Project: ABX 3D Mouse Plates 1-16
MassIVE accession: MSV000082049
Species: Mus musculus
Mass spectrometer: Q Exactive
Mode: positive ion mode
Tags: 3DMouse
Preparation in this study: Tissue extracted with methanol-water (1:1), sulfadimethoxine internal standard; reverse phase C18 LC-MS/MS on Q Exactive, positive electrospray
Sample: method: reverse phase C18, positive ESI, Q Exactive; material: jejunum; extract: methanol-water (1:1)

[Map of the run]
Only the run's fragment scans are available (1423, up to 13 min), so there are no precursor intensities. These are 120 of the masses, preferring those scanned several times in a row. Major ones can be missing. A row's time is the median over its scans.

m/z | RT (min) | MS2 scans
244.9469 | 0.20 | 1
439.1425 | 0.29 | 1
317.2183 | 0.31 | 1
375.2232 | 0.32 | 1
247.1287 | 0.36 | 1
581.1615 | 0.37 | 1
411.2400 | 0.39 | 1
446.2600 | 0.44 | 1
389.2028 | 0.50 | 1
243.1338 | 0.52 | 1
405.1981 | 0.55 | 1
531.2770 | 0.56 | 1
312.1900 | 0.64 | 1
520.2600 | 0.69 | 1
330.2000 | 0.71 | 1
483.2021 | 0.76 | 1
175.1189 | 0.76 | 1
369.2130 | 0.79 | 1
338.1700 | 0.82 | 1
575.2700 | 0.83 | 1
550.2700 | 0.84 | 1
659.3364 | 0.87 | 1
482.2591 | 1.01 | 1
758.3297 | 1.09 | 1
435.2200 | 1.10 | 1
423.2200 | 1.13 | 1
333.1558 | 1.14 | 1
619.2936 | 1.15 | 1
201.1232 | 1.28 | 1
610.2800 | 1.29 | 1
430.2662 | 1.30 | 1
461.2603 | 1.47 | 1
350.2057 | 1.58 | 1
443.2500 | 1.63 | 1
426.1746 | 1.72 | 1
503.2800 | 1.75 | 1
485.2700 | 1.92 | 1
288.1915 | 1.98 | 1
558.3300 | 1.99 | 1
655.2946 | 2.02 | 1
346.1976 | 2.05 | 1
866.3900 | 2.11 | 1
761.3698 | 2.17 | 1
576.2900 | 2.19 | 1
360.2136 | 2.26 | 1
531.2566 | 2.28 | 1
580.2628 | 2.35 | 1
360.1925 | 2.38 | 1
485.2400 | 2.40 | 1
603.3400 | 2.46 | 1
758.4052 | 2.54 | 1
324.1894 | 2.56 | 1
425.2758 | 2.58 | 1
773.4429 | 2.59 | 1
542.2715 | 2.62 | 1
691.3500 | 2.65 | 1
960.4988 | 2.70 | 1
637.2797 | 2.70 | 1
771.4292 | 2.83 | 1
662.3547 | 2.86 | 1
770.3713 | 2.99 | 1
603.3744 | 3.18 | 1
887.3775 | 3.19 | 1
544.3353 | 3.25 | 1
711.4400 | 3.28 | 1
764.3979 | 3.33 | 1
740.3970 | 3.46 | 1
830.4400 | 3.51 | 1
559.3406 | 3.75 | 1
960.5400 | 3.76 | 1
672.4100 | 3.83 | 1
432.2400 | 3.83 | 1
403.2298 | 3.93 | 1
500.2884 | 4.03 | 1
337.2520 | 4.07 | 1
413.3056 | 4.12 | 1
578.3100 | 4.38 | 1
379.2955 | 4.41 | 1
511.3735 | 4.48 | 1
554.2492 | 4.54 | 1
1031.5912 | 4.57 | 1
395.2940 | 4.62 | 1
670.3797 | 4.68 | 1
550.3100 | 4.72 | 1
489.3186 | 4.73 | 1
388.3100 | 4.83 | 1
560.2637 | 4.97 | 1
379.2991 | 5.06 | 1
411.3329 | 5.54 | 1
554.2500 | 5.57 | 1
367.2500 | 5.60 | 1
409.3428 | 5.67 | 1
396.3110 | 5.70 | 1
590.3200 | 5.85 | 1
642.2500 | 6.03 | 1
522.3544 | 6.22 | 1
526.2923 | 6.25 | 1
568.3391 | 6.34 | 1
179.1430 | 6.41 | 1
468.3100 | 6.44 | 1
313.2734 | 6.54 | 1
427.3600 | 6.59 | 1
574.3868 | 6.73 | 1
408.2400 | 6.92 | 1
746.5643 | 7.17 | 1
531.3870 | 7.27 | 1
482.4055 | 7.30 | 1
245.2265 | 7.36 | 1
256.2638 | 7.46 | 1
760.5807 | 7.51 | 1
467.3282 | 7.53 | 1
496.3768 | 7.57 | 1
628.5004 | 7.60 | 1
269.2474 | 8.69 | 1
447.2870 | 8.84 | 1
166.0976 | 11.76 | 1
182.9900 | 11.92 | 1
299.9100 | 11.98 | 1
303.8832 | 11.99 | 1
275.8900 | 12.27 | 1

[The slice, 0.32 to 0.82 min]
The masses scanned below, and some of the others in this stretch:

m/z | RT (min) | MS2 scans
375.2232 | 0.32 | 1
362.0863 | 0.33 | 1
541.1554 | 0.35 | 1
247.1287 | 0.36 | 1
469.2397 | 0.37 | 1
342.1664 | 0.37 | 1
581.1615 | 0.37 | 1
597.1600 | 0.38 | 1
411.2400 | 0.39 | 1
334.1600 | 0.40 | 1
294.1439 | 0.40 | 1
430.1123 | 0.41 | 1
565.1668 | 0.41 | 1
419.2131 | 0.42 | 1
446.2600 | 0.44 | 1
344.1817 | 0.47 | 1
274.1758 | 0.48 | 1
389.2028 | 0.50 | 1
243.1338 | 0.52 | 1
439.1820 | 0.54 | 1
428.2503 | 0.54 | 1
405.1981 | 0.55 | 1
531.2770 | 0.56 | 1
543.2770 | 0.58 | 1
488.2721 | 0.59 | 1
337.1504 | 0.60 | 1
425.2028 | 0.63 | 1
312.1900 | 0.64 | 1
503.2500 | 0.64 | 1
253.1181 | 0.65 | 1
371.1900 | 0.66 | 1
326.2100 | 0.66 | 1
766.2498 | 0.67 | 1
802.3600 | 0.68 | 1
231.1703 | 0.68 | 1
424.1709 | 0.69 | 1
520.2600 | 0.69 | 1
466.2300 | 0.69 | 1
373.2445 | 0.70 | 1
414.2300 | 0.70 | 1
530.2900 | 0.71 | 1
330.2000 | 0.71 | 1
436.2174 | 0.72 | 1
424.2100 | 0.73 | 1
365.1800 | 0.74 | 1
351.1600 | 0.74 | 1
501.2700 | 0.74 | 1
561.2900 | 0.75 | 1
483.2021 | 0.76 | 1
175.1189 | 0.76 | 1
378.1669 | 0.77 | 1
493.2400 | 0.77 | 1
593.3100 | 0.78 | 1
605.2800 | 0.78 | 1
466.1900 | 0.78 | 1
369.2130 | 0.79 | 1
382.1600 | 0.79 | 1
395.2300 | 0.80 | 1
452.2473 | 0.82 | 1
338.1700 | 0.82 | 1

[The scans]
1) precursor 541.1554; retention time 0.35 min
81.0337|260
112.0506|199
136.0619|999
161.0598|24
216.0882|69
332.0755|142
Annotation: Ion C19H26N8O9P+, likely [M+H]+ of C19H25N8O9P; structure open. (p = 0.99).
Chance of each structure for C19H25N8O9P [M+H]+: dCpdA, N=c1ccn(C2CC(OP(=O)(O)OCC3OC(n4cnc5c(N)ncnc54)CC3O)C(CO)O2)c(O)n1 18% | dApdC, Nc1ccn(C2CC(O)C(COP(=O)(O)OC3CC(n4cnc5c(N)ncnc54)OC3CO)O2)c(=O)n1 4% | none of these 78%
Peak formulas, by exact mass: 81.0337: C5H5O+ | 112.0506: C4H6N3O+ | 136.0619: C5H6N5+ | 216.0882: C10H10N5O+

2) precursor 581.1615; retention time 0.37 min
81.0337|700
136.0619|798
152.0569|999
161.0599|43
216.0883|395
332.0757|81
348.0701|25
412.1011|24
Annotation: Ion C20H26N10O9P+, likely [M+H]+ of C20H25N10O9P; structure open. (p = 0.83).
Chance of each structure for C20H25N10O9P [M+H]+: Nc1nc2c(ncn2C2CC(O)C(COP(=O)(O)OC3CC(n4cnc5c(N)ncnc54)OC3CO)O2)c(=O)[nH]1 25% | Nc1nc2c(ncn2C2CC(O)C(COP(=O)(O)OCC3OC(n4cnc5c(N)ncnc54)CC3O)O2)c(=O)[nH]1 20% | Nc1nc2c(ncn2C2CC(OP(=O)(O)OCC3OC(n4cnc5c(N)ncnc54)CC3O)C(CO)O2)c(=O)[nH]1 6% | Nc1nc2c(ncn2C2OC(CO)CC2OP(=O)(O)OCC2OC(n3cnc4c(N)ncnc43)CC2O)c(=O)[nH]1 4% | none of these 45%
Peak formulas, by exact mass: 81.0337: C5H5O+ | 136.0619: C5H6N5+ | 152.0569: C5H6N5O+ | 161.0599: C10H9O2+ | 216.0883: C10H10N5O+

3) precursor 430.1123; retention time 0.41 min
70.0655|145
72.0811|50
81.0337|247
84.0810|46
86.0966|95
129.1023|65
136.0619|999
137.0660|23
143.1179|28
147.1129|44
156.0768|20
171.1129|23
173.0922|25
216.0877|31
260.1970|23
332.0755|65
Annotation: Best ion formula, uncertain: C15H21N5O8P+. (p = 0.70).
Peak formulas, by exact mass: 70.0655: C4H8N+ | 72.0811: C4H10N+ | 81.0337: C5H5O+ | 84.0810: C5H10N+ | 86.0966: C5H12N+ | 136.0619: C5H6N5+ | 147.1129: C6H15N2O2+ | 332.0755: C10H15N5O6P+ (C5H6O2 lost)

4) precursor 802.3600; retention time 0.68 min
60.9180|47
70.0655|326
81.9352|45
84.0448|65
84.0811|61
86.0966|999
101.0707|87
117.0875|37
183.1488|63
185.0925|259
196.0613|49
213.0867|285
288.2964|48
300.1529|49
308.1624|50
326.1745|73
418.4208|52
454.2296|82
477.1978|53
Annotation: Best ion formula, uncertain: C32H52N9O15+. A better scan would help confirm this. (p = 0.72).
Chance of each structure for C32H51N9O15 [M+H]+: CCC(C)C(NC(=O)C1CCCN1C(=O)C(N)CC(=O)O)C(=O)NC(CCC(N)=O)C(=O)NC(CC(N)=O)C(=O)NC(C(=O)NC(CC(=O)O)C(=O)O)C(C)O (in silico) 11% | none of these 89%
Peak formulas, by exact mass: 70.0655: C4H8N+ | 84.0448: C4H6NO+ | 84.0811: C5H10N+ | 86.0966: C5H12N+ | 101.0707: C4H9N2O+ | 183.1488: C10H19N2O+ | 185.0925: C8H13N2O3+ | 213.0867: C9H13N2O4+ | 308.1624: C16H18N7+ | 326.1745: C20H24NO3+

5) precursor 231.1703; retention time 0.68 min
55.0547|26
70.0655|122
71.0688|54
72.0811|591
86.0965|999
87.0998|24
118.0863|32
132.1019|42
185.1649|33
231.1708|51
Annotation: [M+H]+ of C11H22N2O3; a weak lead is ValylIsoleucine, CCC(C)C(NC(=O)C(N)C(C)C)C(=O)O or something close to it. (p = 0.55). Class: Carboxylic acids and derivatives.
Peak formulas, by exact mass: 70.0655: C4H8N+ (C7H15NO3 lost) | 72.0811: C4H10N+ (C7H13NO3 lost) | 86.0965: C5H12N+ (C6H11NO3 lost) | 132.1019: C6H14NO2+ (C5H9NO lost) | 231.1708: C11H23N2O3+ (precursor)

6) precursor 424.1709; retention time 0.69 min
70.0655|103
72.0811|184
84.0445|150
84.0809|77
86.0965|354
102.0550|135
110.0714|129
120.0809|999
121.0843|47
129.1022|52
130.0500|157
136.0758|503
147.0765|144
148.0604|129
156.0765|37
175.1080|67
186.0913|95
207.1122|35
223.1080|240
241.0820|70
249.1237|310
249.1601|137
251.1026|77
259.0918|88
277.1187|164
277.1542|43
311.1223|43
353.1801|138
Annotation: [M+H]+ of C19H25N3O8; a weak lead is Phe-Glu-Glu, NC(Cc1ccccc1)C(=O)NC(CCC(=O)O)C(=O)NC(CCC(=O)O)C(=O)O or something close to it. (p = 0.52).
Chance of each structure for C19H25N3O8 [M+H]+: Phe-Glu-Glu, NC(Cc1ccccc1)C(=O)NC(CCC(=O)O)C(=O)NC(CCC(=O)O)C(=O)O 39% | Glu-Phe-Glu, NC(CCC(=O)O)C(=O)NC(Cc1ccccc1)C(=O)NC(CCC(=O)O)C(=O)O 9% | none of these 52%
Peak formulas, by exact mass: 70.0655: C4H8N+ | 72.0811: C4H10N+ | 84.0445: C4H6NO+ | 84.0809: C5H10N+ | 86.0965: C5H12N+ | 102.0550: C4H8NO2+ | 110.0714: C5H8N3+ | 120.0809: C8H10N+ | 130.0500: C5H8NO3+ | 136.0758: C8H10NO+ | 147.0765: C5H11N2O3+ | 148.0604: C5H10NO4+ | 175.1080: C7H15N2O3+ | 186.0913: C12H12NO+ | 223.1080: C11H15N2O3+ | 241.0820: C10H13N2O5+ (C9H13NO3 lost) | 249.1237: C13H17N2O3+ (C6H9NO5 lost) | 249.1601: C14H21N2O2+ (C5H5NO6 lost) | 251.1026: C12H15N2O4+ (C7H11NO4 lost) | 259.0918: C10H15N2O6+ (C9H11NO2 lost) | 277.1187: C14H17N2O4+ (C5H9NO4 lost) | 277.1542: C15H21N2O3+ (C4H5NO5 lost)

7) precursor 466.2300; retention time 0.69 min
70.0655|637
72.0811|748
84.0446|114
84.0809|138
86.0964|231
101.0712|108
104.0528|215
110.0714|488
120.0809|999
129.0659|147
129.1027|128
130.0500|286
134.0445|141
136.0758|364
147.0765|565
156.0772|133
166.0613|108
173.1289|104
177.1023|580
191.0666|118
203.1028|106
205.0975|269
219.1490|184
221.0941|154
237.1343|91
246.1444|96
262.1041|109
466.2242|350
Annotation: Best ion formula, uncertain: C21H32N5O7+. Another ion of the same compound would help confirm this. (p = 0.71).
Peak formulas, by exact mass: 70.0655: C4H8N+ | 72.0811: C4H10N+ | 84.0446: C4H6NO+ | 84.0809: C5H10N+ | 86.0964: C5H12N+ | 101.0712: C4H9N2O+ | 110.0714: C5H8N3+ | 120.0809: C8H10N+ | 129.0659: C5H9N2O2+ | 130.0500: C5H8NO3+ | 134.0445: C4H8NO4+ | 136.0758: C8H10NO+ | 147.0765: C5H11N2O3+ | 156.0772: C6H10N3O2+ | 166.0613: C7H8N3O2+ | 173.1289: C8H17N2O2+ | 177.1023: C10H13N2O+ | 191.0666: C6H11N2O5+ | 203.1028: C8H15N2O4+ | 205.0975: C11H13N2O2+ | 219.1490: C13H19N2O+ | 221.0941: C14H11N3+• | 246.1444: C10H20N3O4+ | 262.1041: C9H16N3O6+

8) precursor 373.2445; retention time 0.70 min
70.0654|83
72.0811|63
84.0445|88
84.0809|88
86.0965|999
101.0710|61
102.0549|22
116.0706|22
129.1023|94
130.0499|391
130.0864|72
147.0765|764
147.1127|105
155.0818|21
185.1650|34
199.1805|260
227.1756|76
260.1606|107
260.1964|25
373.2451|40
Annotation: [M+H]+ of C17H32N4O5; a weak lead is Ile-Ile-Gln, CCC(C)C(N)C(=O)NC(C(=O)NC(CCC(N)=O)C(=O)O)C(C)CC or something close to it. (p = 0.52).
Chance of each structure for C17H32N4O5 [M+H]+: Ile-Ile-Gln, CCC(C)C(N)C(=O)NC(C(=O)NC(CCC(N)=O)C(=O)O)C(C)CC 12% | Ile-Leu-Gln, CCC(C)C(N)C(=O)NC(CC(C)C)C(=O)NC(CCC(N)=O)C(=O)O 4% | Leu-Leu-Gln, CC(C)CC(N)C(=O)NC(CC(C)C)C(=O)NC(CCC(N)=O)C(=O)O 3% | none of these 81%
Peak formulas, by exact mass: 70.0654: C4H8N+ | 72.0811: C4H10N+ | 84.0445: C4H6NO+ | 84.0809: C5H10N+ | 86.0965: C5H12N+ | 101.0710: C4H9N2O+ | 130.0499: C5H8NO3+ | 130.0864: C6H12NO2+ | 147.0765: C5H11N2O3+ | 147.1127: C6H15N2O2+ | 199.1805: C11H23N2O+ (C6H10N2O4 lost) | 227.1756: C12H23N2O2+ (C5H10N2O3 lost) | 260.1606: C11H22N3O4+ (C6H11NO lost) | 373.2451: C17H33N4O5+ (precursor)

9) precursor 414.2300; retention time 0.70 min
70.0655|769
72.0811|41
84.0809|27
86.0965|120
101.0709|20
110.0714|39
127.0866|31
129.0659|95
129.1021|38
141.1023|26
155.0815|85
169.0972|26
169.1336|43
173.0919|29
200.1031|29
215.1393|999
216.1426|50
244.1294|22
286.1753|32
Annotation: By mass alone: 155.0815 C7H11N2O2+, 129.0659 C5H9N2O2+, 86.0965 C5H12N+, 70.0655 C4H8N+.

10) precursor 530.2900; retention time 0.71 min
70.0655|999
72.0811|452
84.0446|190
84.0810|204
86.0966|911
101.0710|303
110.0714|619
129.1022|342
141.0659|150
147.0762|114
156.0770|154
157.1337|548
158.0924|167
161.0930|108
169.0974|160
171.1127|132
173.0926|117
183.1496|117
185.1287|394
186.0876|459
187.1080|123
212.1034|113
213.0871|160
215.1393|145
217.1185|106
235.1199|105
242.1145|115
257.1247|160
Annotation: Tentative formulas, best first: C25H44N3O7S+ 0.34. By mass alone: 173.0926 C7H13N2O3+, 169.0974 C8H13N2O2+, 158.0924 C6H12N3O2+, 157.1337 C8H17N2O+, 156.0770 C6H10N3O2+, 147.0762 C5H11N2O3+, 141.0659 C6H9N2O2+, 110.0714 C5H8N3+, 101.0710 C4H9N2O+, 86.0966 C5H12N+, 84.0810 C5H10N+, 84.0446 C4H6NO+, 72.0811 C4H10N+, 70.0655 C4H8N+.

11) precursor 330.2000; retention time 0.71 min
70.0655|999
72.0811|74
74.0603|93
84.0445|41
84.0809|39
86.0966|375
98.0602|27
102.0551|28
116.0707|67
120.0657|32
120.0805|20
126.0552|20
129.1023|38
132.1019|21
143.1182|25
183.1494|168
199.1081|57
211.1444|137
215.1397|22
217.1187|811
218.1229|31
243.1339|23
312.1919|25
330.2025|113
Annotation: Ion C15H28N3O5+, likely [M+H]+ of C15H27N3O5; structure open. (p = 0.73).
Chance of each structure for C15H27N3O5 [M+H]+: Ile-Pro-Thr, CCC(C)C(N)C(=O)N1CCCC1C(=O)NC(C(=O)O)C(C)O 7% | Leu-Pro-Thr, CC(C)CC(N)C(=O)N1CCCC1C(=O)NC(C(=O)O)C(C)O 3% | none of these 90%
Peak formulas, by exact mass: 70.0655: C4H8N+ | 72.0811: C4H10N+ | 74.0603: C3H8NO+ | 84.0445: C4H6NO+ | 86.0966: C5H12N+ | 116.0707: C5H10NO2+ | 183.1494: C10H19N2O+ (C5H9NO4 lost) | 199.1081: C9H15N2O3+ (C6H13NO2 lost) | 211.1444: C11H19N2O2+ (C4H9NO3 lost) | 217.1187: C9H17N2O4+ (C6H11NO lost) | 330.2025: C15H28N3O5+ (precursor)

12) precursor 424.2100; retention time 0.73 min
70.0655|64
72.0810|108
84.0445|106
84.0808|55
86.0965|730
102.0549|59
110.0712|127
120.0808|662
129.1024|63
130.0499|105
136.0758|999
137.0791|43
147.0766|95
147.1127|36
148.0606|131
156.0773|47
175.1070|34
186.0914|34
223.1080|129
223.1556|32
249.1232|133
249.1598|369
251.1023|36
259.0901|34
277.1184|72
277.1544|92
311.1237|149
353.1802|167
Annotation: Best ion formula, uncertain: C20H30N3O7+. A better scan would help confirm this. (p = 0.53).
Chance of each structure for C20H29N3O7 [M+H]+: Ile-Tyr-Glu, CCC(C)C(N)C(=O)NC(Cc1ccc(O)cc1)C(=O)NC(CCC(=O)O)C(=O)O 19% | Leu-Tyr-Glu, CC(C)CC(N)C(=O)NC(Cc1ccc(O)cc1)C(=O)NC(CCC(=O)O)C(=O)O 3% | none of these 78%
Peak formulas, by exact mass: 70.0655: C4H8N+ | 72.0810: C4H10N+ | 84.0445: C4H6NO+ | 84.0808: C5H10N+ | 86.0965: C5H12N+ | 102.0549: C4H8NO2+ | 110.0712: C5H8N3+ | 120.0808: C8H10N+ | 130.0499: C5H8NO3+ | 136.0758: C8H10NO+ | 147.0766: C5H11N2O3+ | 148.0606: C5H10NO4+ | 156.0773: C6H10N3O2+ | 223.1080: C11H15N2O3+ | 249.1232: C13H17N2O3+ (C7H13NO4 lost) | 249.1598: C14H21N2O2+ (C6H9NO5 lost) | 277.1184: C14H17N2O4+ (C6H13NO3 lost) | 277.1544: C15H21N2O3+ (C5H9NO4 lost) | 311.1237: C14H19N2O6+ (C6H11NO lost)

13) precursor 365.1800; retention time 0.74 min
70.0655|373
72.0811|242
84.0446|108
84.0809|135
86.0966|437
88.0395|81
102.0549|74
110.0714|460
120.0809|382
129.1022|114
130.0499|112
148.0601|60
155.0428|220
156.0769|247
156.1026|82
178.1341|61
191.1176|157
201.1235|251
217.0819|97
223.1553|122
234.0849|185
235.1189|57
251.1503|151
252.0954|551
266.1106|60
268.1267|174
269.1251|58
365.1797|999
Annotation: Ion C15H26N4NaO5+, likely [M+Na]+ of C15H26N4O5; structure open. Another ion of the same compound would help confirm this. (p = 0.81).
Peak formulas, by exact mass: 70.0655: C4H8N+ | 72.0811: C4H10N+ | 84.0446: C4H6NO+ | 84.0809: C5H10N+ | 86.0966: C5H12N+ | 88.0395: C3H6NO2+ | 102.0549: C4H8NO2+ | 110.0714: C5H8N3+ | 120.0809: C8H10N+ | 130.0499: C5H8NO3+ | 148.0601: C5H10NO4+ | 155.0428: C4H8N2NaO3+ | 156.0769: C6H10N3O2+ | 156.1026: C8H14NO2+ | 178.1341: C10H16N3+ (C5H10NNaO5 lost) | 191.1176: C11H15N2O+ (C4H11N2NaO4 lost) | 201.1235: C9H17N2O3+ (C6H9N2NaO2 lost) | 217.0819: C8H13N2O5+ (C7H13N2Na lost) | 223.1553: C11H19N4O+ (C4H7NaO4 lost) | 234.0849: C9H13N3NaO3+ (C6H13NO2 lost) | 235.1189: C11H15N4O2+ | 251.1503: C12H19N4O2+ (C3H7NaO3 lost) | 252.0954: C9H15N3NaO4+ (C6H11NO lost) | 266.1106: C10H17N3NaO4+ (C5H9NO lost) | 268.1267: C10H19N3NaO4+ (C5H7NO lost) | 365.1797: C15H26N4NaO5+ (precursor)

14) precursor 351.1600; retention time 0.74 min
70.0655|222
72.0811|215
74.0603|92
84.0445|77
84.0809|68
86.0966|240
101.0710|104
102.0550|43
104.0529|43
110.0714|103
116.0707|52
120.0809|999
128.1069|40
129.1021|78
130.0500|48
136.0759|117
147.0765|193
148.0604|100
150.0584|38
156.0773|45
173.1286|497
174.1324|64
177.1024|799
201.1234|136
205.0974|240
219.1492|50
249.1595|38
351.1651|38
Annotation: By mass alone: 173.1286 C8H17N2O2+, 147.0765 C5H11N2O3+, 136.0759 C8H10NO+, 120.0809 C8H10N+, 116.0707 C5H10NO2+, 110.0714 C5H8N3+, 101.0710 C4H9N2O+, 86.0966 C5H12N+, 84.0809 C5H10N+, 84.0445 C4H6NO+, 74.0603 C3H8NO+, 72.0811 C4H10N+, 70.0655 C4H8N+.

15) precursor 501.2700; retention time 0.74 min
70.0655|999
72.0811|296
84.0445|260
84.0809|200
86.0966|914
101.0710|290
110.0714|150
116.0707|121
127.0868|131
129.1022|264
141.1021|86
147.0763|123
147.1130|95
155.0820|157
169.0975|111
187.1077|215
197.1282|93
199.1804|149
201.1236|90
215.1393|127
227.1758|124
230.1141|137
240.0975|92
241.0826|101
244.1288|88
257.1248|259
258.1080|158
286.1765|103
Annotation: By mass alone: 169.0975 C8H13N2O2+, 155.0820 C7H11N2O2+, 147.1130 C6H15N2O2+, 147.0763 C5H11N2O3+, 127.0868 C6H11N2O+, 116.0707 C5H10NO2+, 110.0714 C5H8N3+, 101.0710 C4H9N2O+, 86.0966 C5H12N+, 84.0809 C5H10N+, 84.0445 C4H6NO+, 72.0811 C4H10N+, 70.0655 C4H8N+.

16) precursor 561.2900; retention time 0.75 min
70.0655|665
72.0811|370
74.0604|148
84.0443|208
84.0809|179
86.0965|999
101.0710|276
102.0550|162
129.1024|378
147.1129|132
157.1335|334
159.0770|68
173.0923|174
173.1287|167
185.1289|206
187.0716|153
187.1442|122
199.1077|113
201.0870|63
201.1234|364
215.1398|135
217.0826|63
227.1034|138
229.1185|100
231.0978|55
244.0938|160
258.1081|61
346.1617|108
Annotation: Best ion formula, uncertain: C23H41N6O10+. A better scan would help confirm this. (p = 0.73).
Peak formulas, by exact mass: 70.0655: C4H8N+ | 72.0811: C4H10N+ | 74.0604: C3H8NO+ | 84.0443: C4H6NO+ | 84.0809: C5H10N+ | 86.0965: C5H12N+ | 101.0710: C4H9N2O+ | 102.0550: C4H8NO2+ | 147.1129: C6H15N2O2+ | 157.1335: C8H17N2O+ | 159.0770: C6H11N2O3+ | 173.0923: C7H13N2O3+ | 173.1287: C8H17N2O2+ | 185.1289: C9H17N2O2+ | 187.0716: C7H11N2O4+ | 187.1442: C9H19N2O2+ | 199.1077: C9H15N2O3+ | 201.0870: C8H13N2O4+ | 201.1234: C9H17N2O3+ | 215.1398: C10H19N2O3+ | 229.1185: C10H17N2O4+ | 231.0978: C9H15N2O5+ | 244.0938: C9H14N3O5+ | 258.1081: C10H16N3O5+ | 346.1617: C14H24N3O7+

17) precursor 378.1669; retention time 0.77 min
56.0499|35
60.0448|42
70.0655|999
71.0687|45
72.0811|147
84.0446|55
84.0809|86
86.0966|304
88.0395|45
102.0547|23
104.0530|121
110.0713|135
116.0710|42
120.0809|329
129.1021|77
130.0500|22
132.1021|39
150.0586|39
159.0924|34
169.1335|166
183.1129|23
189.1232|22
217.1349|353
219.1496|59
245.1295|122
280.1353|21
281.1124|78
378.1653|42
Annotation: [M+H]+ of C18H23N3O6; a weak lead is Pro-Phe-Asp, O=C(O)CC(NC(=O)C(Cc1ccccc1)NC(=O)C1CCCN1)C(=O)O or something close to it. (p = 0.67).
Peak formulas, by exact mass: 60.0448: C2H6NO+ | 70.0655: C4H8N+ | 72.0811: C4H10N+ | 84.0446: C4H6NO+ | 84.0809: C5H10N+ | 86.0966: C5H12N+ | 88.0395: C3H6NO2+ | 110.0713: C5H8N3+ | 116.0710: C5H10NO2+ | 120.0809: C8H10N+ | 169.1335: C9H17N2O+ | 219.1496: C13H19N2O+ (C5H5NO5 lost) | 245.1295: C14H17N2O2+ (C4H7NO4 lost) | 281.1124: C13H17N2O5+ (C5H7NO lost) | 378.1653: C18H24N3O6+ (precursor)

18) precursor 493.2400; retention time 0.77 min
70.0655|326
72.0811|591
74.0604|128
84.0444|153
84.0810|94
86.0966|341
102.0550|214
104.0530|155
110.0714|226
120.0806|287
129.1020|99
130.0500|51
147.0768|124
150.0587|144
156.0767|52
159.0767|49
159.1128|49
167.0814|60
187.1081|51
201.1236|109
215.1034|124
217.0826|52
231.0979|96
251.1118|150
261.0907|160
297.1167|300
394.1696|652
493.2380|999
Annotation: By mass alone: 159.1128 C7H15N2O2+, 159.0767 C6H11N2O3+, 156.0767 C6H10N3O2+, 147.0768 C5H11N2O3+, 130.0500 C5H8NO3+, 120.0806 C8H10N+, 110.0714 C5H8N3+, 102.0550 C4H8NO2+, 86.0966 C5H12N+, 84.0810 C5H10N+, 84.0444 C4H6NO+, 74.0604 C3H8NO+, 72.0811 C4H10N+, 70.0655 C4H8N+.

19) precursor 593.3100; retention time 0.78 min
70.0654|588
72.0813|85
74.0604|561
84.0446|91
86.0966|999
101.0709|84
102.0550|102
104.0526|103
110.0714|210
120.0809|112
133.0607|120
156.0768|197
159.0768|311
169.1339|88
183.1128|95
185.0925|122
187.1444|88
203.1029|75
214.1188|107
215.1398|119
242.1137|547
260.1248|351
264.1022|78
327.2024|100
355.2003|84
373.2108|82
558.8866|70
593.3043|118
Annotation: By mass alone: 169.1339 C9H17N2O+, 159.0768 C6H11N2O3+, 156.0768 C6H10N3O2+, 120.0809 C8H10N+, 110.0714 C5H8N3+, 102.0550 C4H8NO2+, 101.0709 C4H9N2O+, 86.0966 C5H12N+, 84.0446 C4H6NO+, 74.0604 C3H8NO+, 72.0813 C4H10N+, 70.0654 C4H8N+.

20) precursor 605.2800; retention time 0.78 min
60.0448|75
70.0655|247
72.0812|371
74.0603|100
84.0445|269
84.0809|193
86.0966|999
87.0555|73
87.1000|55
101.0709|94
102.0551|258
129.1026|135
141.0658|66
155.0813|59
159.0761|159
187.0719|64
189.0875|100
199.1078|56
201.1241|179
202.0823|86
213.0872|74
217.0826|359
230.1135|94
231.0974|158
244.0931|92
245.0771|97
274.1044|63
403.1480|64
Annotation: Best ion formula, uncertain: C24H41N6O12+. A better scan would help confirm this. (p = 0.72).
Peak formulas, by exact mass: 60.0448: C2H6NO+ | 70.0655: C4H8N+ | 72.0812: C4H10N+ | 74.0603: C3H8NO+ | 84.0445: C4H6NO+ | 84.0809: C5H10N+ | 86.0966: C5H12N+ | 87.0555: C3H7N2O+ | 101.0709: C4H9N2O+ | 102.0551: C4H8NO2+ | 141.0658: C6H9N2O2+ | 155.0813: C7H11N2O2+ | 159.0761: C6H11N2O3+ | 189.0875: C7H13N2O4+ | 199.1078: C9H15N2O3+ | 201.1241: C9H17N2O3+ | 202.0823: C7H12N3O4+ | 213.0872: C9H13N2O4+ | 230.1135: C9H16N3O4+ | 231.0974: C9H15N2O5+ | 244.0931: C9H14N3O5+ | 245.0771: C9H13N2O6+ | 274.1044: C10H16N3O6+

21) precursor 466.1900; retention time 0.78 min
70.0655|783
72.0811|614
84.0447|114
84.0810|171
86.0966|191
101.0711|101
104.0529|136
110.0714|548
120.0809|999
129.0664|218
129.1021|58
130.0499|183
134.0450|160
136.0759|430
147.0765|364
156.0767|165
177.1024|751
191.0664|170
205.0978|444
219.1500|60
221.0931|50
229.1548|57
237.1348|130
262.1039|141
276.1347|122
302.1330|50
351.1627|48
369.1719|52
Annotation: By mass alone: 156.0767 C6H10N3O2+, 147.0765 C5H11N2O3+, 136.0759 C8H10NO+, 130.0499 C5H8NO3+, 129.0664 C5H9N2O2+, 120.0809 C8H10N+, 110.0714 C5H8N3+, 101.0711 C4H9N2O+, 86.0966 C5H12N+, 84.0810 C5H10N+, 84.0447 C4H6NO+, 72.0811 C4H10N+, 70.0655 C4H8N+.

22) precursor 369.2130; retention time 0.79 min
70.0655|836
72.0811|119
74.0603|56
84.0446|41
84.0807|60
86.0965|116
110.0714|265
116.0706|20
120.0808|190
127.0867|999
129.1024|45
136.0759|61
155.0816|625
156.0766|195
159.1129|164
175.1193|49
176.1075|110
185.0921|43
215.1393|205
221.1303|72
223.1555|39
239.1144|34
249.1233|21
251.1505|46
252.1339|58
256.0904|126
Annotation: Tentative formulas, best first: C17H29N4O5+ 0.78. The first would be C17H28N4O5 as [M+H]+. Assuming C17H29N4O5+: assigned ions: 252.1339 C12H18N3O3+, 251.1505 C12H19N4O2+, 215.1393 C10H19N2O3+, 185.0921 C8H13N2O3+, 176.1075 C11H14NO+, 175.1193 C6H15N4O2+, 159.1129 C7H15N2O2+, 156.0766 C6H10N3O2+, 155.0816 C7H11N2O2+, 136.0759 C8H10NO+, 127.0867 C6H11N2O+, 120.0808 C8H10N+, 110.0714 C5H8N3+, 86.0965 C5H12N+, 84.0807 C5H10N+, 84.0446 C4H6NO+, 74.0603 C3H8NO+, 72.0811 C4H10N+, 70.0655 C4H8N+.

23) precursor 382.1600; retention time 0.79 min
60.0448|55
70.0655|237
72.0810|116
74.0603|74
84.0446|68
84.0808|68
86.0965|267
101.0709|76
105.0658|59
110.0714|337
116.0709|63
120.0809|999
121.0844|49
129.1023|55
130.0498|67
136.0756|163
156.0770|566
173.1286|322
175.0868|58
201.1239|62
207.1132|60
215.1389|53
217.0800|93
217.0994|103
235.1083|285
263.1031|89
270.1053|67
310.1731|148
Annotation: [M+H]+ of C17H23N3O7; a weak lead is Phe-Asp-Thr, CC(O)C(NC(=O)C(CC(=O)O)NC(=O)C(N)Cc1ccccc1)C(=O)O or something close to it. (p = 0.52). Class: Polypeptides.
Chance of each structure for C17H23N3O7 [M+H]+: Phe-Asp-Thr, CC(O)C(NC(=O)C(CC(=O)O)NC(=O)C(N)Cc1ccccc1)C(=O)O 41% | Phe-Ser-Glu, NC(Cc1ccccc1)C(=O)NC(CO)C(=O)NC(CCC(=O)O)C(=O)O 5% | Ser-Phe-Glu, NC(CO)C(=O)NC(Cc1ccccc1)C(=O)NC(CCC(=O)O)C(=O)O 3% | none of these 51%
Peak formulas, by exact mass: 60.0448: C2H6NO+ | 70.0655: C4H8N+ | 72.0810: C4H10N+ | 74.0603: C3H8NO+ | 84.0446: C4H6NO+ | 84.0808: C5H10N+ | 86.0965: C5H12N+ | 101.0709: C4H9N2O+ | 105.0658: C3H9N2O2+ | 110.0714: C5H8N3+ | 116.0709: C5H10NO2+ | 120.0809: C8H10N+ | 130.0498: C5H8NO3+ | 136.0756: C8H10NO+ | 156.0770: C6H10N3O2+ | 173.1286: C8H17N2O2+ | 175.0868: C10H11N2O+ | 201.1239: C9H17N2O3+ (C8H7NO4 lost) | 207.1132: C11H15N2O2+ (C6H9NO5 lost) | 215.1389: C10H19N2O3+ (C7H5NO4 lost) | 235.1083: C12H15N2O3+ (C5H9NO4 lost) | 263.1031: C13H15N2O4+ (C4H9NO3 lost)

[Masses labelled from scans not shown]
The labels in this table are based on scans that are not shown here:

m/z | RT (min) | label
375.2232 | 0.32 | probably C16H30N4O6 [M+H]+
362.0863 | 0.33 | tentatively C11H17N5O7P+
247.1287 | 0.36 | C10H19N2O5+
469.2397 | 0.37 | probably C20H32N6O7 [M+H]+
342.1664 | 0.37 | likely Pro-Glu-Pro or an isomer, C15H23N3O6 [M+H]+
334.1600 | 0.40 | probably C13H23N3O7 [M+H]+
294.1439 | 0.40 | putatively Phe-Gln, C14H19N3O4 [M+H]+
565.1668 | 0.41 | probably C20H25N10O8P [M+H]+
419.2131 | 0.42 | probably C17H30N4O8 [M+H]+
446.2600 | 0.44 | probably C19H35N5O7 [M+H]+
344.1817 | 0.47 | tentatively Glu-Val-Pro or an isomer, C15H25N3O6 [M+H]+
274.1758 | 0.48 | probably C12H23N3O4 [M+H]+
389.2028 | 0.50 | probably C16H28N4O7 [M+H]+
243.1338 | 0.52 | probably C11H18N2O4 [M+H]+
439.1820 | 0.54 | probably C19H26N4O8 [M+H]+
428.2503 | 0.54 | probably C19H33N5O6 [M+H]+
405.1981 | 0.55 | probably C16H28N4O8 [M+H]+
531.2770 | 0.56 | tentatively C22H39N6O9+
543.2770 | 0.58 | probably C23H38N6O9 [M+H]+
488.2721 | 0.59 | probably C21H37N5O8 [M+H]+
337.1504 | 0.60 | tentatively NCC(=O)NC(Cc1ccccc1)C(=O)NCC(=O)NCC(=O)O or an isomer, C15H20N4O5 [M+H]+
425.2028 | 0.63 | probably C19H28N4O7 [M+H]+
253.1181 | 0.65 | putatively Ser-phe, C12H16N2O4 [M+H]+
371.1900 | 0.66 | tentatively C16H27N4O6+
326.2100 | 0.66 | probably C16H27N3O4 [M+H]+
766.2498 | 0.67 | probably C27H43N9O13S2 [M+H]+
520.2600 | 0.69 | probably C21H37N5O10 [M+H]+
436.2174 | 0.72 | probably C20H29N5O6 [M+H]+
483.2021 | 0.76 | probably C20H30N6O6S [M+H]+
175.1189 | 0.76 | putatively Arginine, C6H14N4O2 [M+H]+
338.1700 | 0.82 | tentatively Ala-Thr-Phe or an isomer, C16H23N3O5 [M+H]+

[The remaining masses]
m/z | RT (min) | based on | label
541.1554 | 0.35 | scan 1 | probably C19H25N8O9P [M+H]+
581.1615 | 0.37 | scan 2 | probably C20H25N10O9P [M+H]+
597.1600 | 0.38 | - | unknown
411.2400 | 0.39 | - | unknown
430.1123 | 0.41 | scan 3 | tentatively C15H21N5O8P+
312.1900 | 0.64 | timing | probably [M+H-H2O]+ of the molecule that gives 330.2000 (C15H27N3O5)
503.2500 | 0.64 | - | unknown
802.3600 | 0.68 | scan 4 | tentatively C32H52N9O15+
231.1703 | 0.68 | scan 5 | tentatively ValylIsoleucine or an isomer, C11H22N2O3 [M+H]+
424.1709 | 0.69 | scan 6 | tentatively Phe-Glu-Glu or an isomer, C19H25N3O8 [M+H]+
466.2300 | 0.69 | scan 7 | tentatively C21H32N5O7+
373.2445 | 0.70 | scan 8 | tentatively Ile-Ile-Gln or an isomer, C17H32N4O5 [M+H]+
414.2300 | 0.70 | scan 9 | unknown
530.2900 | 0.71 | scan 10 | unknown
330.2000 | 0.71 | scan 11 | probably C15H27N3O5 [M+H]+
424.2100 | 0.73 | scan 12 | tentatively C20H30N3O7+
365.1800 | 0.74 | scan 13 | probably C15H26N4O5 [M+Na]+
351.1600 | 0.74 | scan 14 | unknown
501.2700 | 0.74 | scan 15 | unknown
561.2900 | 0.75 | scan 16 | tentatively C23H41N6O10+
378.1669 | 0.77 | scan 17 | tentatively Pro-Phe-Asp or an isomer, C18H23N3O6 [M+H]+
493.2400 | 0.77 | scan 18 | unknown
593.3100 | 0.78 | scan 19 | unknown
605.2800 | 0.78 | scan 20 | tentatively C24H41N6O12+
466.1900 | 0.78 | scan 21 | unknown
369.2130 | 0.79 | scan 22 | unknown
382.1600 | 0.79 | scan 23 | tentatively Phe-Asp-Thr or an isomer, C17H23N3O7 [M+H]+
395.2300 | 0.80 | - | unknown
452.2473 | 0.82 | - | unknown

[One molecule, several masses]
- At 0.71 min, 2 masses probably come from one molecule, C15H27N3O5: 330.2000 [M+H]+ and 312.1900 [M+H-H2O]+.